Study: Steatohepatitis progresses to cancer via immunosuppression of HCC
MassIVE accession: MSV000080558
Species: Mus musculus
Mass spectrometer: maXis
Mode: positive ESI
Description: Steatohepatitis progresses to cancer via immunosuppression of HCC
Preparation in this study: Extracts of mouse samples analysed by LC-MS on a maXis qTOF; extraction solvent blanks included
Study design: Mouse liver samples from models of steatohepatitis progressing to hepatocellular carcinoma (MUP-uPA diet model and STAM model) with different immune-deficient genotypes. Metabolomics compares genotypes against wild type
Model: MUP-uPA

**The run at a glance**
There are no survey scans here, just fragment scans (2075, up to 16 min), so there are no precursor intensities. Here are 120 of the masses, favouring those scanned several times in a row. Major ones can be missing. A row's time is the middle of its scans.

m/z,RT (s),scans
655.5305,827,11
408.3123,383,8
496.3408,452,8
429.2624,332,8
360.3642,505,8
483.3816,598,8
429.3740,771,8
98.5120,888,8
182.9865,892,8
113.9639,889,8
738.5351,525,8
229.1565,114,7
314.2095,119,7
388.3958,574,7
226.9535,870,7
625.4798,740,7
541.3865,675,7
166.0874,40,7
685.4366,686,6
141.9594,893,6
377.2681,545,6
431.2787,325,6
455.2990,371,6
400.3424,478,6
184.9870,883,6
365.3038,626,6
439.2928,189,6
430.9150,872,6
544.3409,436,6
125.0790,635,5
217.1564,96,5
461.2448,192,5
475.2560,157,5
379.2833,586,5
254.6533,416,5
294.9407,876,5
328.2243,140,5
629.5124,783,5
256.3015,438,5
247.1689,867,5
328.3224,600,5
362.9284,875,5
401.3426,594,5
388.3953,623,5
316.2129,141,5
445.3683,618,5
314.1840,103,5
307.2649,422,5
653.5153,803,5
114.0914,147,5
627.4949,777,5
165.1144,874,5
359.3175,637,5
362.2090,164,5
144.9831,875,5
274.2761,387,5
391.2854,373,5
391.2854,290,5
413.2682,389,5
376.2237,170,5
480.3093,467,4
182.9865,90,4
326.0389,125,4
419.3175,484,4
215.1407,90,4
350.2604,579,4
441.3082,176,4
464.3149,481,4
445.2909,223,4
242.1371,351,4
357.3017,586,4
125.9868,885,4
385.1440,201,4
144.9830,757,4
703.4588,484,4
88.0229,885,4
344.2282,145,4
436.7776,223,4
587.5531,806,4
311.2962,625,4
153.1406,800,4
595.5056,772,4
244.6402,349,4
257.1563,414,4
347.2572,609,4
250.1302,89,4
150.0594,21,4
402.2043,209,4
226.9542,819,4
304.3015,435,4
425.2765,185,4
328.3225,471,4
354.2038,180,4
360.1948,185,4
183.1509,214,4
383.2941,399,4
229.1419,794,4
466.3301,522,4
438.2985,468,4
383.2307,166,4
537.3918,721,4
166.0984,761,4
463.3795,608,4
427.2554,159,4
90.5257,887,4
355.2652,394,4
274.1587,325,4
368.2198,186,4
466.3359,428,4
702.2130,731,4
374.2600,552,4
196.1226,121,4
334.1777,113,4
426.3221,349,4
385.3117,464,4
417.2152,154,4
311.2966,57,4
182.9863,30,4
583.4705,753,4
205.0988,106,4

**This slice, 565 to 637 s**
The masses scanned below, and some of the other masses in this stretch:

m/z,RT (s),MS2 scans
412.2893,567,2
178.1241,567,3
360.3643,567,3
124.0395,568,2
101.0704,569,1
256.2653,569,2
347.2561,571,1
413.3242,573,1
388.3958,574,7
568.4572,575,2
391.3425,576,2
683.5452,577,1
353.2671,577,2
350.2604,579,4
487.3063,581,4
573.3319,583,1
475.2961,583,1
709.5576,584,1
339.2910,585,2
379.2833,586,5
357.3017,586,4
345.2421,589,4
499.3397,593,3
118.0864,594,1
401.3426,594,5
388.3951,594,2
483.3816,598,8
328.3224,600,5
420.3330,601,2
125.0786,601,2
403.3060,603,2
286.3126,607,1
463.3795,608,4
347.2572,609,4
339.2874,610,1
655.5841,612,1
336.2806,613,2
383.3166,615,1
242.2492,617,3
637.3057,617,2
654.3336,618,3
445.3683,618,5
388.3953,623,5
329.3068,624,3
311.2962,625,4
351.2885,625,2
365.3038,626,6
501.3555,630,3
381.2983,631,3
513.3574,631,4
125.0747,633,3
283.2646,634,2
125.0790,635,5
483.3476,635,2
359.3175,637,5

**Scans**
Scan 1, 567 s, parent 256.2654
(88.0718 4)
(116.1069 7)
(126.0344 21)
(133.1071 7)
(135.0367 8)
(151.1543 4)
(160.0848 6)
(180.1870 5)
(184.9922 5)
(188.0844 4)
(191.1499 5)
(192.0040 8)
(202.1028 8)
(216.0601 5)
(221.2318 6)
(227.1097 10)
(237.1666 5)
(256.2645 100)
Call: Ion formula probably C16H34NO+. This scan alone may not settle the call.

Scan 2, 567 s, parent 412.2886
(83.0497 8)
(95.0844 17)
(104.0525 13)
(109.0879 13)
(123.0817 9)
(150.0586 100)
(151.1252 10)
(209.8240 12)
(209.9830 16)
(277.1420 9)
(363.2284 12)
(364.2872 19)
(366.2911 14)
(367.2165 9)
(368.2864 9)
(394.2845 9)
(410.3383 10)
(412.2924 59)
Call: Tentatively the lipid FA 18:2 amide of methionine (C23H41NO3S, [M+H]+).
Peak formulas, by exact mass: 83.0497: C5H7O+; 95.0844: C7H11+; 104.0525: C4H10NS+; 123.0817: C8H11O+; 150.0586: C5H12NO2S+; 412.2924: C23H42NO3S+ precursor

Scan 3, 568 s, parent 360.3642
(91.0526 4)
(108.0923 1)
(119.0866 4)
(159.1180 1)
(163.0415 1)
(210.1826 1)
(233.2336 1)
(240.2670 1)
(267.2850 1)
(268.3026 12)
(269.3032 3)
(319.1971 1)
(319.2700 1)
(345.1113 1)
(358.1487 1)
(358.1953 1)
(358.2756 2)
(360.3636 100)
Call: Ion formula probably C25H46N+.

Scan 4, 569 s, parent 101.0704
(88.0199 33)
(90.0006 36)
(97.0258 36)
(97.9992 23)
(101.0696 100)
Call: Ion formula probably C4H9N2O+. This scan alone may not settle the call.

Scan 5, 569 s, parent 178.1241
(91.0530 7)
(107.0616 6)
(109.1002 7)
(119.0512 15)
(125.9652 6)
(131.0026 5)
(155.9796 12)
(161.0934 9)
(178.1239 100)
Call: Ion formula probably C11H16NO+. This scan alone may not settle the call.

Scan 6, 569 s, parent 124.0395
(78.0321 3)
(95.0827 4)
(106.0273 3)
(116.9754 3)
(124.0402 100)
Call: The ion is C6H6NO2+.

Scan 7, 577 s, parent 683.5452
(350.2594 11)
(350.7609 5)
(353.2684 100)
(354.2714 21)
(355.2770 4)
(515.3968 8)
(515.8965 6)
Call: The ion is C38H76NaO8+.

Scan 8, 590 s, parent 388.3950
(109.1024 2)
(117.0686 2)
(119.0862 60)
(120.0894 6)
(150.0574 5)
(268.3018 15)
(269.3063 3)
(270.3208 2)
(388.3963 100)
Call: The ion is C27H50N+.
Peak formulas, by exact mass: 119.0862: C9H11+; 268.3018: C18H38N+ (loss of C9H12); 388.3963: C27H50N+ precursor

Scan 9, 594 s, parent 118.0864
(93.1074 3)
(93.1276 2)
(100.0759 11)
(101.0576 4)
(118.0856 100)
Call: The ion is C5H12NO2+.
Peak formulas, by exact mass: 100.0759: C5H10NO+ (loss of H2O); 118.0856: C5H12NO2+ precursor

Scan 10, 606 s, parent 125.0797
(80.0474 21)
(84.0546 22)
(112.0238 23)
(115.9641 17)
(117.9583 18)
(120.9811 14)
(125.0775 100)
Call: Likely inorganic or metal-containing ion. This scan alone may not settle the call.

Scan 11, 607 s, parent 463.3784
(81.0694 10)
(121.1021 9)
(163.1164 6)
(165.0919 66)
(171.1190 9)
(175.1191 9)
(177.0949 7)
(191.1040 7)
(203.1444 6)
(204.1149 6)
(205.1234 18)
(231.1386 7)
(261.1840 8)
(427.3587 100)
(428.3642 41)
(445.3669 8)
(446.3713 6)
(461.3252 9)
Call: Ion C29H51O4+, likely [M+H]+ of C29H50O4; structure open. Likely class: Prenol lipids.
Peak formulas, by exact mass: 81.0694: C6H9+; 121.1021: C9H13+; 165.0919: C10H13O2+; 203.1444: C14H19O+; 205.1234: C13H17O2+; 231.1386: C15H19O2+; 261.1840: C17H25O2+; 427.3587: C29H47O2+ (loss of 2 H2O); 445.3669: C29H49O3+ (loss of H2O)
Possible structures for C29H50O4 [M+H]+ (probability): Cc1c(C)c2c(c(C)c1O)CCC(C)(CCCC(C)CCCC(C)(O)CCCC(C)(C)O)O2 (0.37); CC1=C(C)C(=O)C(CCC(C)(O)CCCC(C)CCCC(C)CCCC(C)(C)O)=C(C)C1=O (0.10); Cc1c(C)c2c(c(C)c1O)CCC(C)(CCCC(C)CC(O)CC(C)CCCC(C)(C)O)O2 (0.09); Cc1c(C)c2c(c(C)c1O)CC(O)C(C)(CCCC(C)CCCC(C)CCCC(C)CO)O2 (in silico) (0.04); none of these (0.40)

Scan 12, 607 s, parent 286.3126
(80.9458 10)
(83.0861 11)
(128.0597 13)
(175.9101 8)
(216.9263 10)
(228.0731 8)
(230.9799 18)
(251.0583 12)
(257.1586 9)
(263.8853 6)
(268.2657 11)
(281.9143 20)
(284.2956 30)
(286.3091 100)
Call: Ion formula probably C18H40NO+. This scan alone may not settle the call.

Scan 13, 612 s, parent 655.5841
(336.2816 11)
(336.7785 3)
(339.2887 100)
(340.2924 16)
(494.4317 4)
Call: The ion is C38H80NaO6+.

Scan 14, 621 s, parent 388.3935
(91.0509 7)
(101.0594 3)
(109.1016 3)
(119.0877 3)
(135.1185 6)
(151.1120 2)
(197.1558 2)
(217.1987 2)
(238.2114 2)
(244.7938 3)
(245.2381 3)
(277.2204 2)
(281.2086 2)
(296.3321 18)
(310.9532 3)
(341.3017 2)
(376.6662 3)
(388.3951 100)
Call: [M]+ of C27H50N; a weak lead is N-Benzyldimethylstearyl ammonium, CCCCCCCCCCCCCCCCCC[N+](C)(C)Cc1ccccc1 or something close to it.

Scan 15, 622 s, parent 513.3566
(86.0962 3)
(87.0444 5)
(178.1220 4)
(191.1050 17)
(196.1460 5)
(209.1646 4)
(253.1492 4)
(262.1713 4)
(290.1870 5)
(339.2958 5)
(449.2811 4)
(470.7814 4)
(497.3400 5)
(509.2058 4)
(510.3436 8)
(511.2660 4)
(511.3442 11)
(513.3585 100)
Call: By mass alone: 87.0444 C4H7O2+, 86.0962 C5H12N+. Commonly read as 86.0962 (leucine or isoleucine immonium), though other structures fit.

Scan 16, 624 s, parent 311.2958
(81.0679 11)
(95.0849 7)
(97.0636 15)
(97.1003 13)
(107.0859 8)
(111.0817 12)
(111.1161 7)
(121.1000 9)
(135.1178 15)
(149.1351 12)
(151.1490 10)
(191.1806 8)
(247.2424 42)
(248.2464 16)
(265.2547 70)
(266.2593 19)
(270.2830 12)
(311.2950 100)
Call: Ion C20H39O2+, likely [M+H]+ of C20H38O2; structure open. Likely class: Fatty Acyls.
Peak formulas, by exact mass: 95.0849: C7H11+; 97.0636: C6H9O+; 97.1003: C7H13+; 107.0859: C8H11+; 111.0817: C7H11O+; 111.1161: C8H15+; 121.1000: C9H13+; 135.1178: C10H15+; 151.1490: C11H19+ (loss of C9H20O2); 247.2424: C18H31+; 265.2547: C18H33O+ (loss of C2H6O); 311.2950: C20H39O2+ precursor

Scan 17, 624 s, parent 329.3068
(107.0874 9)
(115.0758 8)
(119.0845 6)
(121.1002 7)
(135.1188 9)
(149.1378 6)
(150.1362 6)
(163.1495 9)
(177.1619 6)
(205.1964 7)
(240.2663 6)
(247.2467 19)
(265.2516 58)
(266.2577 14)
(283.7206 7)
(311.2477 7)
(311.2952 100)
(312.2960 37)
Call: The ion is C20H41O3+. This scan alone may not settle the call.
Peak formulas, by exact mass: 115.0758: C6H11O2+; 119.0845: C9H11+; 121.1002: C9H13+; 163.1495: C12H19+; 177.1619: C13H21+; 265.2516: C18H33O+; 311.2952: C20H39O2+ (loss of H2O)
Possible structures for C20H40O3 [M+H]+ (probability): Glycol stearate, CCCCCCCCCCCCCCCCCC(=O)OCCO (0.20); omega-hydroxy-3,7,11,15-tetramethyl-hexadecanoate, CC(CO)CCCC(C)CCCC(C)CCCC(C)CC(=O)O (0.07); 3-hydroxyeicosanoate, CCCCCCCCCCCCCCCCCC(O)CC(=O)O (0.04); none of these (0.69)

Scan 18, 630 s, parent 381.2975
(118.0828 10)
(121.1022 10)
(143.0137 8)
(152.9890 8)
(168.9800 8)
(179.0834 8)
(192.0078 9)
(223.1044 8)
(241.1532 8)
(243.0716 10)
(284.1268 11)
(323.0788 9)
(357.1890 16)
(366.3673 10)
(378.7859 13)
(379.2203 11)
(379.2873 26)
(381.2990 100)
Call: Ion formula probably C21H42NaO4+. This scan alone may not settle the call.

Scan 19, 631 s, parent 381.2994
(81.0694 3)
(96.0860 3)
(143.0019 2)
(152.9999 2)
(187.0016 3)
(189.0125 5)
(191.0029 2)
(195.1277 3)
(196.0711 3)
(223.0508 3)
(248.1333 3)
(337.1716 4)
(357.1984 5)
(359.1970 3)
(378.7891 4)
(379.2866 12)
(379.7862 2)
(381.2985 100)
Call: Ion formula probably C21H42NaO4+. This scan alone may not settle the call.

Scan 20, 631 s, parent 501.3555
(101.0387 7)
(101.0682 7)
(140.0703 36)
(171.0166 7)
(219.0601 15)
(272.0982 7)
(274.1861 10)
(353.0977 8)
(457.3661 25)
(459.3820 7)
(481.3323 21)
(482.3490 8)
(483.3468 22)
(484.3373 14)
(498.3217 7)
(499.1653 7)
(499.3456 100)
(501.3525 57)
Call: Ion formula probably C31H49O5+. This scan alone may not settle the call.

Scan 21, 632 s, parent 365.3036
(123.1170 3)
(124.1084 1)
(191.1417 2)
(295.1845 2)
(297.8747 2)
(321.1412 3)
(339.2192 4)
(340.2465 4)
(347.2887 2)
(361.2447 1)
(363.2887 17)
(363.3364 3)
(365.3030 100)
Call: Ion formula probably C21H42NaO3+. This scan alone may not settle the call.

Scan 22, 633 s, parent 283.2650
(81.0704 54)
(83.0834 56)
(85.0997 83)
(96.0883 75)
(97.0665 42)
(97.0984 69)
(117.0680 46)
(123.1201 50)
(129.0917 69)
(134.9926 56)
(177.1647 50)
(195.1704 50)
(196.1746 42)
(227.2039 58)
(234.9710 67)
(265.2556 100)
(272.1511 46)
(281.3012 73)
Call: Ion C18H35O2+, likely [M+H]+ of C18H34O2; structure open. Some main peaks are unassigned, so the spectrum may be mixed.

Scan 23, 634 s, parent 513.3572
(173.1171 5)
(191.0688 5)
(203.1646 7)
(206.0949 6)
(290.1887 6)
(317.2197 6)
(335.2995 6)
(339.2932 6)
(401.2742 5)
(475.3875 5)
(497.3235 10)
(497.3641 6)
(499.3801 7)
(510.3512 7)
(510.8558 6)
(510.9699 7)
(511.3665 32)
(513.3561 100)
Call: Ion formula probably C30H50NaO5+. This scan alone may not settle the call.

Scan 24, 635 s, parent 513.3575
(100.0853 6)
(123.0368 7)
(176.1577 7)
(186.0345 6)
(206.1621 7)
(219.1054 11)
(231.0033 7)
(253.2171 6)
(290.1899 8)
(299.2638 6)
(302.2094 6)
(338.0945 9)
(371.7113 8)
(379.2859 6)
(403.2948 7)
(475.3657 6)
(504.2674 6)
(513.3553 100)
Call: Ion formula probably C30H50NaO5+. This scan alone may not settle the call.

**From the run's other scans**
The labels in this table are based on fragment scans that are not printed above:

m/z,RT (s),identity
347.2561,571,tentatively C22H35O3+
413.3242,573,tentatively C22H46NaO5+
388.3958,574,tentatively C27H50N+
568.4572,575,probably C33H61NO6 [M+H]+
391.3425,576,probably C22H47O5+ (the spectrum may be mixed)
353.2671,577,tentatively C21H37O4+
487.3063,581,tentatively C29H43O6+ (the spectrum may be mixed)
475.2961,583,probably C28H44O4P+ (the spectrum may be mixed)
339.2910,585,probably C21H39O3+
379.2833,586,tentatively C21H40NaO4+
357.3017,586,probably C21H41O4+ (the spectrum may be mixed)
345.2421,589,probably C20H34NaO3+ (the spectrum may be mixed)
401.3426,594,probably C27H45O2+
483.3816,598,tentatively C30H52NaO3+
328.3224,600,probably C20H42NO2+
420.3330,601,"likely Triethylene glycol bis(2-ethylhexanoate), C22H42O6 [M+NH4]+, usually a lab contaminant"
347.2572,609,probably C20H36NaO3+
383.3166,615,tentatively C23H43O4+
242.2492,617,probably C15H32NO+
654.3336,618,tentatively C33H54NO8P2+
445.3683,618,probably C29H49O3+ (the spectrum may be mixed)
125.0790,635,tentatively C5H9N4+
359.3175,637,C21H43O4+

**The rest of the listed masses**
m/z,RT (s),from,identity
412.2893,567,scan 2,"tentatively FA 18:2 amide of methionine, C23H41NO3S [M+H]+"
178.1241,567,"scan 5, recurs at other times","tentatively C11H16NO+ (perhaps background, or a peak's tail)"
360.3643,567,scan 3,tentatively C25H46N+
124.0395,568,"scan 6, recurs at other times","probably C6H6NO2+ (perhaps background, or a peak's tail)"
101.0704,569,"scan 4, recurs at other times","tentatively C4H9N2O+ (perhaps background, or a peak's tail)"
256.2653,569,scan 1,tentatively C16H34NO+
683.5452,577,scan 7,C38H76NaO8+
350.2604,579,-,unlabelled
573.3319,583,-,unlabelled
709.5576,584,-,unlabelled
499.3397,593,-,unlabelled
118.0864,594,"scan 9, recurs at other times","C5H12NO2+ (perhaps background, or a peak's tail)"
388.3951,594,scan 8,C27H50N+
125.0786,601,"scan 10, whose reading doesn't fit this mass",unlabelled
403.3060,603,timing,"probably [M+H]+ of the molecule that gives 420.3330 (likely Triethylene glycol bis(2-ethylhexanoate)), usually a lab contaminant"
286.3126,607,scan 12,tentatively C18H40NO+
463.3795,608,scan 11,probably C29H50O4 [M+H]+
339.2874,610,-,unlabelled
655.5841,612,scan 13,C38H80NaO6+
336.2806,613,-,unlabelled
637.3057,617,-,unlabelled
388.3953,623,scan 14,"tentatively N-Benzyldimethylstearyl ammonium or an isomer, C27H50N [M]+, usually a lab contaminant"
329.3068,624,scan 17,probably C20H41O3+
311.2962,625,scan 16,probably C20H38O2 [M+H]+
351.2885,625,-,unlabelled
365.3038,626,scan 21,tentatively C21H42NaO3+
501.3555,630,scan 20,tentatively C31H49O5+
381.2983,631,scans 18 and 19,tentatively C21H42NaO4+
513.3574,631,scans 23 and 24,tentatively C30H50NaO5+
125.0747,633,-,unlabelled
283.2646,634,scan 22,probably C18H34O2 [M+H]+ (the spectrum may be mixed)
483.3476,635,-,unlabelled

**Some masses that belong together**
- At 601 s, 2 masses probably come from one molecule, likely Triethylene glycol bis(2-ethylhexanoate) (C22H42O6), usually a lab contaminant: 420.3330 [M+NH4]+ and 403.3060 [M+H]+.